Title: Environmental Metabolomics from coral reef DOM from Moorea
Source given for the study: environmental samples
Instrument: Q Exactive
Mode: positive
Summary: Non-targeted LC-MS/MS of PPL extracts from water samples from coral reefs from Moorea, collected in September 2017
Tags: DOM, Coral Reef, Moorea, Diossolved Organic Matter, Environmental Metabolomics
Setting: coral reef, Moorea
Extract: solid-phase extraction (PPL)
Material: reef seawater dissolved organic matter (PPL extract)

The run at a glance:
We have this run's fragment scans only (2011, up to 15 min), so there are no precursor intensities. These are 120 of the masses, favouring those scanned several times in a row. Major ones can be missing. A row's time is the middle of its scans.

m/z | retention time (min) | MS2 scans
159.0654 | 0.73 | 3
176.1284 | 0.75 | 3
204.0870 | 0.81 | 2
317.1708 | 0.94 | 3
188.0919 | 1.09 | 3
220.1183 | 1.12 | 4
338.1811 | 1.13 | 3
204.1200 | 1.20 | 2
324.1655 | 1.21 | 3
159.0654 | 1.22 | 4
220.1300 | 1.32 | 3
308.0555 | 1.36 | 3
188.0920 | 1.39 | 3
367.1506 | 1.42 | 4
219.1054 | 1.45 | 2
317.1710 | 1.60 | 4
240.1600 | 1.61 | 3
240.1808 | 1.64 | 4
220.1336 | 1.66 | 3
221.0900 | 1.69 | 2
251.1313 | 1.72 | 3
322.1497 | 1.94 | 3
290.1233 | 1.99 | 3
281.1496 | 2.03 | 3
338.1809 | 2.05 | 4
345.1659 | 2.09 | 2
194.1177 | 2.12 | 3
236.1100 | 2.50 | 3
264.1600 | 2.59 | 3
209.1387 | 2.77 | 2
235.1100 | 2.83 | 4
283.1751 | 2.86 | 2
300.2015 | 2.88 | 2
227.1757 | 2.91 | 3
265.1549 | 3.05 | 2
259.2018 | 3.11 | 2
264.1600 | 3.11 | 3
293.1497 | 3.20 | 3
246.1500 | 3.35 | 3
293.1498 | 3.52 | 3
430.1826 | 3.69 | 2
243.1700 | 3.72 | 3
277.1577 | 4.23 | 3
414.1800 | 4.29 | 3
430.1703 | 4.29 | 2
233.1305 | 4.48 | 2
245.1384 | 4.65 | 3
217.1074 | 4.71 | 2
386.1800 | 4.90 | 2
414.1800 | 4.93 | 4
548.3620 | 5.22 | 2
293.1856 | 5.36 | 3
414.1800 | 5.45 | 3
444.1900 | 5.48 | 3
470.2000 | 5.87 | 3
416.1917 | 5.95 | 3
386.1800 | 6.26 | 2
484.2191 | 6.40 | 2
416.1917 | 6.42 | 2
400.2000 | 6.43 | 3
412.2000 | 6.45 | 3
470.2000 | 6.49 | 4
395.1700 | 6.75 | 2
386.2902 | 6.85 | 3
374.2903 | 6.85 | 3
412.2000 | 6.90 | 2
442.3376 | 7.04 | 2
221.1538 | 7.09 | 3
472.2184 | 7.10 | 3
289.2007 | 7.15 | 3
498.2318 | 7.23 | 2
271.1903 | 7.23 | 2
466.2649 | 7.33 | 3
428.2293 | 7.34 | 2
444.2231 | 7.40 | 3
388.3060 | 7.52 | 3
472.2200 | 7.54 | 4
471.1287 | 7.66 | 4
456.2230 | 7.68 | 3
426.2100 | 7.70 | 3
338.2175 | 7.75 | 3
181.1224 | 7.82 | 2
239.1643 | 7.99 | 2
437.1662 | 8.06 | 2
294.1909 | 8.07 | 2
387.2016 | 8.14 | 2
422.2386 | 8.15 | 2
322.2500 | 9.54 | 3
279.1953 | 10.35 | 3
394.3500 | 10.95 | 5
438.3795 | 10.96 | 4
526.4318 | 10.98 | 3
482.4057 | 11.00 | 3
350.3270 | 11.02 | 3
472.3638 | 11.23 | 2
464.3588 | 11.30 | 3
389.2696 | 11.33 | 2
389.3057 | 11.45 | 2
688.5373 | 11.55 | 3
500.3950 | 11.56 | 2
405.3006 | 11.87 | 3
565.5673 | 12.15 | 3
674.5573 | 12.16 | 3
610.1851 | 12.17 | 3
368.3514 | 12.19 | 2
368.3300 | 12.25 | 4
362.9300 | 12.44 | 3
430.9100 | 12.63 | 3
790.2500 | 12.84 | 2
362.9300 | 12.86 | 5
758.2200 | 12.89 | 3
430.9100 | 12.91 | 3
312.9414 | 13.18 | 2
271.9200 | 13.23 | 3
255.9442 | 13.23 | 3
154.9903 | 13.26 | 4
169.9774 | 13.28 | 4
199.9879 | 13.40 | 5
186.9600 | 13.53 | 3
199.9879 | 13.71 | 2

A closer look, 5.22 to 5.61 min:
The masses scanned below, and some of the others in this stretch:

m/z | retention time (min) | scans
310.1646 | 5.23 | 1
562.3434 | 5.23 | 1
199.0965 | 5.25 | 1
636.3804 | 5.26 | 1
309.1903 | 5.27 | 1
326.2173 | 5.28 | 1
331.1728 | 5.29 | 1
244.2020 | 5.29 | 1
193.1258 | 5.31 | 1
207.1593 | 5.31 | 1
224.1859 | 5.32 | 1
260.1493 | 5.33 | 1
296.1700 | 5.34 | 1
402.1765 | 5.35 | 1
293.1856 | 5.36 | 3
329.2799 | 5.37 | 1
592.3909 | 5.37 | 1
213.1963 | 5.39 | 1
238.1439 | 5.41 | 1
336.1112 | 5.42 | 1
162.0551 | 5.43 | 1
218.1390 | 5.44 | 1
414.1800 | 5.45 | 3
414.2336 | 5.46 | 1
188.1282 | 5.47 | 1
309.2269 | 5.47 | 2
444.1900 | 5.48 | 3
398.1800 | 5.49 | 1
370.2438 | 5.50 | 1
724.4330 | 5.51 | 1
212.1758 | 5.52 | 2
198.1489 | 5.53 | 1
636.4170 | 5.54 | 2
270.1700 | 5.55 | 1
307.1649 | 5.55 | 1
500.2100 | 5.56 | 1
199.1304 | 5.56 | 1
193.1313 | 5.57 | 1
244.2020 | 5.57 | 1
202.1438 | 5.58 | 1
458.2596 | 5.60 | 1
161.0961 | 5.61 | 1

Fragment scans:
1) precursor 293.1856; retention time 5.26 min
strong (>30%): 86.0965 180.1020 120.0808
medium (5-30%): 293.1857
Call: [M+H]+ of C16H24N2O3; a weak lead is COC(=O)C(Cc1ccccc1)NC(=O)C(N)CC(C)C or something close to it. (p = 0.52). Likely class: Carboxylic acids and derivatives.
Peak assignments: 86.0965 C5H12N+; 120.0808 C8H10N+; 180.1020 C10H14NO2+; 293.1857 C16H25N2O3+ (precursor)
Ranked candidates for C16H24N2O3 [M+H]+: COC(=O)C(Cc1ccccc1)NC(=O)C(N)CC(C)C: 0.39; none of these: 0.61

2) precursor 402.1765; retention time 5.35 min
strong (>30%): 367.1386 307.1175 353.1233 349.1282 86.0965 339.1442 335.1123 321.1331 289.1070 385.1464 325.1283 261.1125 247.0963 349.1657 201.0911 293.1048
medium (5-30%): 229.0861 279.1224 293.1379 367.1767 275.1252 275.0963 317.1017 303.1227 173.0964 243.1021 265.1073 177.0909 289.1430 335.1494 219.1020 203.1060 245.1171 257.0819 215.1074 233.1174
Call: Composition C18H28NO9+; not identified further. (p = 1.00).
Peak assignments: 173.0964 C12H13O+; 177.0909 C11H13O2+; 201.0911 C13H13O2+; 203.1060 C13H15O2+; 215.1074 C14H15O2+; 219.1020 C13H15O3+; 233.1174 C14H17O3+; 243.1021 C15H15O3+; 245.1171 C15H17O3+; 257.0819 C15H13O4+; 261.1125 C15H17O4+; 265.1073 C14H17O5+; 279.1224 C15H19O5+; 289.1070 C16H17O5+; 289.1430 C17H21O4+; 293.1379 C16H21O5+; 303.1227 C17H19O5+; 307.1175 C16H19O6+; 317.1017 C17H17O6+; 321.1331 C17H21O6+; 325.1283 C16H21O7+ (C2H7NO2 lost); 335.1123 C17H19O7+; 339.1442 C17H23O7+ (CH5NO2 lost); 349.1282 C18H21O7+ (2 H2O + NH3 lost); 353.1233 C17H21O8+; 367.1386 C18H23O8+ (H2O + NH3 lost)

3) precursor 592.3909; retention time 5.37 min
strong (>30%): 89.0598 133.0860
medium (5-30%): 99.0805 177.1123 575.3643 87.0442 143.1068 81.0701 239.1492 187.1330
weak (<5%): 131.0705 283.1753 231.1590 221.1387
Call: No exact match. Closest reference: dodecaethylene glycol, OCCOCCOCCOCCOCCOCCOCCOCCOCCOCCOCCOCCO ([M+NH4]+ 564.3590), shifted by +28.0313 (+C2H4). Ion C26H58NO13+, neutral C26H54O13. The scaffold is a hypothesis.
Peak assignments: 87.0442 C4H7O2+; 89.0598 C4H9O2+; 131.0705 C6H11O3+; 133.0860 C6H13O3+; 177.1123 C8H17O4+; 221.1387 C10H21O5+; 575.3643 C26H55O13+ (NH3 lost)

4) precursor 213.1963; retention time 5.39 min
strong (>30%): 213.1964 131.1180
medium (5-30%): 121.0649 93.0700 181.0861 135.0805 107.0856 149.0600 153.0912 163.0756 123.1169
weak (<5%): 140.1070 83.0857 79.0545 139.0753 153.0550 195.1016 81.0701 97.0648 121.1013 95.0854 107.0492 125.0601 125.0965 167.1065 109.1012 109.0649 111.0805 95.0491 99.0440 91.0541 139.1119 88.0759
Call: Best ion formula, uncertain: C12H25N2O+. (p = 0.51).
Peak assignments: 79.0545 C6H7+; 81.0701 C6H9+; 83.0857 C6H11+; 88.0759 C4H10NO+; 91.0541 C7H7+; 93.0700 C7H9+; 95.0491 C6H7O+; 95.0854 C7H11+; 97.0648 C6H9O+; 107.0492 C7H7O+; 107.0856 C8H11+; 109.0649 C7H9O+; 109.1012 C8H13+; 111.0805 C7H11O+; 121.1013 C9H13+; 123.1169 C9H15+ (C3H10N2O lost); 125.0965 C8H13O+ (C4H12N2 lost); 131.1180 C6H15N2O+ (C6H10 lost); 139.1119 C9H15O+ (C3H10N2 lost); 140.1070 C8H14NO+ (C4H11N lost); 213.1964 C12H25N2O+ (precursor)

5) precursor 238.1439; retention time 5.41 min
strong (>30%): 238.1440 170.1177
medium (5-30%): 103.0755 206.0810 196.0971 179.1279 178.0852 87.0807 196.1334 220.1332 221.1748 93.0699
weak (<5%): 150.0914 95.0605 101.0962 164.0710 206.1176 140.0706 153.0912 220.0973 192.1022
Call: Best ion formula, uncertain: C13H20NO3+. (p = 0.88).
Peak assignments: 87.0807 C5H11O+; 93.0699 C7H9+; 101.0962 C6H13O+; 103.0755 C5H11O2+; 140.0706 C7H10NO2+ (C6H10O lost); 150.0914 C9H12NO+ (C4H8O2 lost); 153.0912 C9H13O2+ (C4H7NO lost); 164.0710 C9H10NO2+ (C4H10O lost); 170.1177 C9H16NO2+ (C4H4O lost); 192.1022 C11H14NO2+ (C2H6O lost); 196.0971 C10H14NO3+ (C3H6 lost); 196.1334 C11H18NO2+ (C2H2O lost); 206.1176 C12H16NO2+ (CH4O lost); 220.1332 C13H18NO2+ (H2O lost); 238.1440 C13H20NO3+ (precursor)

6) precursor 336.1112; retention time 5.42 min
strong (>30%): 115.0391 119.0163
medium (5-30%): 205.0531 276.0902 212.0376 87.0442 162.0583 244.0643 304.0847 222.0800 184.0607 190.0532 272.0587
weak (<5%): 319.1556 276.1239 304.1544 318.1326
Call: Likely formula C13H21NO7S ([M+H]+, ion C13H22NO7S+). (p = 0.99). Likely class: Carboxylic acids and derivatives.
Peak assignments: 87.0442 C4H7O2+; 115.0391 C5H7O3+; 119.0163 C4H7O2S+; 162.0583 C6H12NO2S+; 184.0607 C8H10NO4+; 190.0532 C7H12NO3S+; 205.0531 C8H13O4S+; 222.0800 C8H16NO4S+; 244.0643 C10H14NO4S+ (C3H8O3 lost); 272.0587 C11H14NO5S+; 276.0902 C11H18NO5S+ (C2H4O2 lost); 304.0847 C12H18NO6S+ (CH4O lost)
Ranked candidates for C13H21NO7S [M+H]+: COC(=O)CCSCC(NC(=O)CCC(=O)OC)C(=O)OC (in silico): 0.17; none of these: 0.83

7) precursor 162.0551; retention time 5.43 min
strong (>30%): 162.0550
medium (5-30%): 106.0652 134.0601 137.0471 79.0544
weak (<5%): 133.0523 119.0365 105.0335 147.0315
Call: Composition C9H8NO2+; not identified further. (p = 1.00).
Peak assignments: 79.0544 C6H7+ (C3HNO2 lost); 105.0335 C7H5O+ (C2H3NO lost); 106.0652 C7H8N+ (C2O2 lost); 134.0601 C8H8NO+ (CO lost); 137.0471 C7H7NO2+•; 162.0550 C9H8NO2+ (precursor)
Ranked candidates for C9H7NO2 [M+H]+: 1-Methylisatin, CN1C(=O)C(=O)c2ccccc21: 0.41; Cn1c2occc2c2ccoc21: 0.03; none of these: 0.56

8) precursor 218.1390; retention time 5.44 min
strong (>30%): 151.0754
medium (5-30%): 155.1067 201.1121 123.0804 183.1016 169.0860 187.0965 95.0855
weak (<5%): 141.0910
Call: Composition C10H20NO4+; not identified further. (p = 1.00).
Peak assignments: 95.0855 C7H11+; 123.0804 C8H11O+; 141.0910 C8H13O2+ (C2H7NO2 lost); 151.0754 C9H11O2+; 155.1067 C9H15O2+ (CH5NO2 lost); 169.0860 C9H13O3+; 183.1016 C10H15O3+ (H2O + NH3 lost); 187.0965 C9H15O4+ (CH5N lost); 201.1121 C10H17O4+ (NH3 lost)

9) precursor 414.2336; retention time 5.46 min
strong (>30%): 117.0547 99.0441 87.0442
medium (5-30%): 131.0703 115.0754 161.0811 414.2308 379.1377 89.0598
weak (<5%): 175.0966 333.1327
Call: Likely formula C17H32O10 ([M+NH4]+, ion C17H36NO10+). (p = 0.95). Likely class: Carboxylic acids and derivatives.
Peak assignments: 87.0442 C4H7O2+; 89.0598 C4H9O2+; 99.0441 C5H7O2+; 115.0754 C6H11O2+; 117.0547 C5H9O3+; 131.0703 C6H11O3+; 161.0811 C7H13O4+; 175.0966 C8H15O4+; 414.2308 C17H36NO10+ (precursor)
Ranked candidates for C17H32O10 [M+NH4]+: COC(=O)CCOCCOCCOCCOCCOCCOCCC(=O)O: 0.22; COC(=O)CCOCCOCCOCCOCCOCCOCC(=O)OC: 0.10; none of these: 0.68

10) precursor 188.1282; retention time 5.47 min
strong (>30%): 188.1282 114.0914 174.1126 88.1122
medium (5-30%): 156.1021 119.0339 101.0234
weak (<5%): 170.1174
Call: Likely formula C9H17NO3 ([M+H]+, ion C9H18NO3+). (p = 0.93).
Peak assignments: 88.1122 C5H14N+; 101.0234 C4H5O3+ (C5H13N lost); 114.0914 C6H12NO+ (C3H6O2 lost); 156.1021 C8H14NO2+ (CH4O lost); 170.1174 C9H16NO2+ (H2O lost); 174.1126 C8H16NO3+ (CH2 lost); 188.1282 C9H18NO3+ (precursor)
Ranked candidates for C9H17NO3 [M+H]+: methyl 3-(3-methylbutylamino)-3-oxopropanoate, COC(=O)CC(=O)NCCC(C)C: 0.11; none of these: 0.89

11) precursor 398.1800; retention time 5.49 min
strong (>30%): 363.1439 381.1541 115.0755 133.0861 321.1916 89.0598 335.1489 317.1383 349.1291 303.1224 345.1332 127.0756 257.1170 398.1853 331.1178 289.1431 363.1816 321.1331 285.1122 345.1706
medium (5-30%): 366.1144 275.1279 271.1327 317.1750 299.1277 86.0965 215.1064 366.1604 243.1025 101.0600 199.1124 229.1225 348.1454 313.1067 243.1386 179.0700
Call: Composition C19H28NO8+; not identified further. (p = 1.00).
Peak assignments: 89.0598 C4H9O2+; 101.0600 C5H9O2+; 115.0755 C6H11O2+; 127.0756 C7H11O2+; 133.0861 C6H13O3+; 179.0700 C10H11O3+; 199.1124 C14H15O+; 215.1064 C14H15O2+; 229.1225 C15H17O2+; 243.1386 C16H19O2+; 257.1170 C16H17O3+; 271.1327 C17H19O3+; 275.1279 C16H19O4+; 285.1122 C17H17O4+; 289.1431 C17H21O4+; 299.1277 C18H19O4+; 303.1224 C17H19O5+; 313.1067 C18H17O5+; 317.1383 C18H21O5+; 321.1331 C17H21O6+ (C2H7NO2 lost); 331.1178 C18H19O6+; 335.1489 C18H23O6+ (CH5NO2 lost); 345.1332 C19H21O6+ (2 H2O + NH3 lost); 348.1454 C18H22NO6+; 349.1291 C18H21O7+; 363.1439 C19H23O7+ (H2O + NH3 lost); 381.1541 C19H25O8+ (NH3 lost); 398.1853 C19H28NO8+ (precursor)

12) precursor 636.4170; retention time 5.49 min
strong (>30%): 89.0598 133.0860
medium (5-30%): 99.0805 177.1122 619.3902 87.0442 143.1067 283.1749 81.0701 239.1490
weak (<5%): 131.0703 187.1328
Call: Likely formula C28H58O14 ([M+NH4]+, ion C28H62NO14+). (p = 0.99).
Peak assignments: 81.0701 C6H9+; 87.0442 C4H7O2+; 89.0598 C4H9O2+; 99.0805 C6H11O+; 131.0703 C6H11O3+; 133.0860 C6H13O3+; 143.1067 C8H15O2+; 177.1122 C8H17O4+; 187.1328 C10H19O3+; 239.1490 C10H23O6+; 283.1749 C12H27O7+; 619.3902 C28H59O14+ (NH3 lost)

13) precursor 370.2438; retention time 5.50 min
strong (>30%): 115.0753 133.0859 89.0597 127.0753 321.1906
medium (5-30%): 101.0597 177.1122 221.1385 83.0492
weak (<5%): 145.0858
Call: Likely formula C16H32O8 ([M+NH4]+, ion C16H36NO8+). (p = 0.99).
Peak assignments: 83.0492 C5H7O+; 89.0597 C4H9O2+; 101.0597 C5H9O2+; 115.0753 C6H11O2+; 127.0753 C7H11O2+; 133.0859 C6H13O3+; 145.0858 C7H13O3+; 177.1122 C8H17O4+; 221.1385 C10H21O5+; 321.1906 C15H29O7+

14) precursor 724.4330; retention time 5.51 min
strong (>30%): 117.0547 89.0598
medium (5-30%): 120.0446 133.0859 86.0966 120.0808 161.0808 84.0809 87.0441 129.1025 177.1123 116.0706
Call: Composition C31H66NO17+; not identified further. (p = 0.96). Likely class: Carboxylic acids and derivatives.
Peak assignments: 87.0441 C4H7O2+; 89.0598 C4H9O2+; 117.0547 C5H9O3+; 133.0859 C6H13O3+; 161.0808 C7H13O4+; 177.1123 C8H17O4+

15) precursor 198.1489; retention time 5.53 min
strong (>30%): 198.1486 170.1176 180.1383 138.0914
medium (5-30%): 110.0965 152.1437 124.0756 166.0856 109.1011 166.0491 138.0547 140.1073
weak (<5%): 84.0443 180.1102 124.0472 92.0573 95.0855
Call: Composition C11H20NO2+; not identified further. (p = 1.00).
Peak assignments: 84.0443 C4H6NO+; 95.0855 C7H11+; 109.1011 C8H13+ (C3H7NO2 lost); 110.0965 C7H12N+ (C4H8O2 lost); 124.0756 C7H10NO+ (C4H10O lost); 138.0914 C8H12NO+ (C3H8O lost); 140.1073 C8H14NO+ (C3H6O lost); 152.1437 C10H18N+ (CH2O2 lost); 170.1176 C9H16NO2+ (C2H4 lost); 180.1383 C11H18NO+ (H2O lost); 198.1486 C11H20NO2+ (precursor)

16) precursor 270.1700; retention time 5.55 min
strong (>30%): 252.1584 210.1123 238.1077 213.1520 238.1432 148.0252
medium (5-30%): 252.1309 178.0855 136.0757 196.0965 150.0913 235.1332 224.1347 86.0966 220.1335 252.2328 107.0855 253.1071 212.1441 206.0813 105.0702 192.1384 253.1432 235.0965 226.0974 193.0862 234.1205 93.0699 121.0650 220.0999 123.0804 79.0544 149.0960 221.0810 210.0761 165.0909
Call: Best ion formula, uncertain: C14H24NO4+.

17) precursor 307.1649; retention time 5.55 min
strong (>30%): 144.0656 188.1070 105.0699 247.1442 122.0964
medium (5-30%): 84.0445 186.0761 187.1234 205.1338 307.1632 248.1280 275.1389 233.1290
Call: Likely formula C16H22N2O4 ([M+H]+, ion C16H23N2O4+). (p = 0.96). Likely class: Carboxylic acids and derivatives.
Peak assignments: 84.0445 C4H6NO+; 105.0699 C8H9+; 122.0964 C8H12N+; 144.0656 C6H10NO3+; 186.0761 C8H12NO4+; 187.1234 C12H15N2+; 188.1070 C12H14NO+; 205.1338 C12H17N2O+; 233.1290 C13H17N2O2+ (C3H6O2 lost); 247.1442 C14H19N2O2+ (C2H4O2 lost); 248.1280 C14H18NO3+ (C2H5NO lost); 275.1389 C15H19N2O3+ (CH4O lost); 307.1632 C16H23N2O4+ (precursor)
Ranked candidates for C16H22N2O4 [M+H]+: COC(=O)C(CCC(=O)NCCc1ccccc1)NC(C)=O (in silico): 0.21; none of these: 0.79

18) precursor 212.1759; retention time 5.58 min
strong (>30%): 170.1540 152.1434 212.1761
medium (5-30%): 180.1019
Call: Composition C11H22N3O+; not identified further. (p = 0.98).
Peak assignments: 152.1434 C10H18N+ (CH4N2O lost); 170.1540 C10H20NO+ (CH2N2 lost); 212.1761 C11H22N3O+ (precursor)

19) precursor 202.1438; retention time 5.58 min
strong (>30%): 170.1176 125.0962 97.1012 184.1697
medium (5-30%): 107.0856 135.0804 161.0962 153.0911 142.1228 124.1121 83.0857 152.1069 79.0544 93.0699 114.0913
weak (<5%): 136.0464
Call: Likely formula C10H19NO3 ([M+H]+, ion C10H20NO3+). (p = 0.97). Likely class: Fatty Acyls.
Peak assignments: 79.0544 C6H7+; 83.0857 C6H11+; 93.0699 C7H9+; 97.1012 C7H13+; 107.0856 C8H11+; 114.0913 C6H12NO+ (C4H8O2 lost); 124.1121 C8H14N+ (C2H6O3 lost); 125.0962 C8H13O+ (C2H7NO2 lost); 135.0804 C9H11O+; 142.1228 C8H16NO+ (C2H4O2 lost); 152.1069 C9H14NO+; 153.0911 C9H13O2+; 170.1176 C9H16NO2+ (CH4O lost)
Ranked candidates for C10H19NO3 [M+H]+: methyl 9-amino-9-oxononanoate, COC(=O)CCCCCCCC(N)=O: 0.42; 10-amino-10-oxodecanoic acid, NC(=O)CCCCCCCCC(=O)O: 0.03; 8-amino-3,6-dimethyl-8-oxooctanoic acid, CC(CCC(C)CC(=O)O)CC(N)=O: 0.03; none of these: 0.52

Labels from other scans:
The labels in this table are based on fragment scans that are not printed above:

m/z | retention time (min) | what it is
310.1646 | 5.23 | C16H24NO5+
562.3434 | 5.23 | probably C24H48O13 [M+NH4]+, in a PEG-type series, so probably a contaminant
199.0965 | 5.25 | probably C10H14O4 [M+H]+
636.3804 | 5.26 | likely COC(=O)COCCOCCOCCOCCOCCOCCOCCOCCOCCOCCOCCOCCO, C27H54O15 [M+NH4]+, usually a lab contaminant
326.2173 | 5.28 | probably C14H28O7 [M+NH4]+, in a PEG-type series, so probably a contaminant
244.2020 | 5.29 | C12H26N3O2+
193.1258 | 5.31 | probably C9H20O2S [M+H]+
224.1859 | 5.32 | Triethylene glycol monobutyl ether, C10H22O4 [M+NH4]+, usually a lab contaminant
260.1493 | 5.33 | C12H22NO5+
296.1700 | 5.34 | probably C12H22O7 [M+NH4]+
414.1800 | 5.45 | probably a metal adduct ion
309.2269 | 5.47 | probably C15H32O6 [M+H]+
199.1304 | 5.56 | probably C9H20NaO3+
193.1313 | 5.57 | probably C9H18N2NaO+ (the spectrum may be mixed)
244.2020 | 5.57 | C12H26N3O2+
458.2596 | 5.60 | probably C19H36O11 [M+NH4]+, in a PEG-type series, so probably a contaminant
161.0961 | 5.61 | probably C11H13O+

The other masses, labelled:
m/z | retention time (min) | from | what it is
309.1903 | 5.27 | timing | probably [M+H]+ of the molecule that gives 326.2173 (C14H28O7), in a PEG-type series, so probably a contaminant
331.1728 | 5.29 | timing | probably [M+Na]+ of the molecule that gives 326.2173 (C14H28O7), in a PEG-type series, so probably a contaminant
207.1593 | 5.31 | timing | probably [M+H]+ of the molecule that gives 224.1859 (Triethylene glycol monobutyl ether), usually a lab contaminant
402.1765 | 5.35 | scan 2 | C18H28NO9+
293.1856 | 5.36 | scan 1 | tentatively COC(=O)C(Cc1ccccc1)NC(=O)C(N)CC(C)C or an isomer, C16H24N2O3 [M+H]+
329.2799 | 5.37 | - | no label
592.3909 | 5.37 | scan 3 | probably C26H54O13 [M+NH4]+, in a PEG-type series, so probably a contaminant
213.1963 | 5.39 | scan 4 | tentatively C12H25N2O+
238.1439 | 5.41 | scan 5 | tentatively C13H20NO3+
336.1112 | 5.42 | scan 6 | probably C13H21NO7S [M+H]+
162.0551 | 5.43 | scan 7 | C9H8NO2+
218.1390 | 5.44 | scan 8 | C10H20NO4+
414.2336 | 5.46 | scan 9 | probably C17H32O10 [M+NH4]+, in a PEG-type series, so probably a contaminant
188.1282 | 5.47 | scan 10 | probably C9H17NO3 [M+H]+
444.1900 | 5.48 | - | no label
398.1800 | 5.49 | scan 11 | C19H28NO8+
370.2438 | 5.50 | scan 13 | probably C16H32O8 [M+NH4]+, in a PEG-type series, so probably a contaminant
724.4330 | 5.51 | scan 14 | C31H66NO17+
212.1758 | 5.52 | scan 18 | C11H22N3O+
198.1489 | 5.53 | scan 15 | C11H20NO2+
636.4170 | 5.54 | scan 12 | probably C28H58O14 [M+NH4]+, in a PEG-type series, so probably a contaminant
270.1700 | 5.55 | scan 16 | tentatively C14H24NO4+
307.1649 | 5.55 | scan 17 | probably C16H22N2O4 [M+H]+
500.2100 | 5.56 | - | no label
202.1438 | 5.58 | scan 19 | probably C10H19NO3 [M+H]+

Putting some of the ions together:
- At 5.28 min, 3 masses probably come from one molecule, C14H28O7, in a PEG-type series, so probably a contaminant: 326.2173 [M+NH4]+, 309.1903 [M+H]+ and 331.1728 [M+Na]+.
- At 5.32 min, 2 masses probably come from one molecule, Triethylene glycol monobutyl ether (C10H22O4), usually a lab contaminant: 224.1859 [M+NH4]+ and 207.1593 [M+H]+.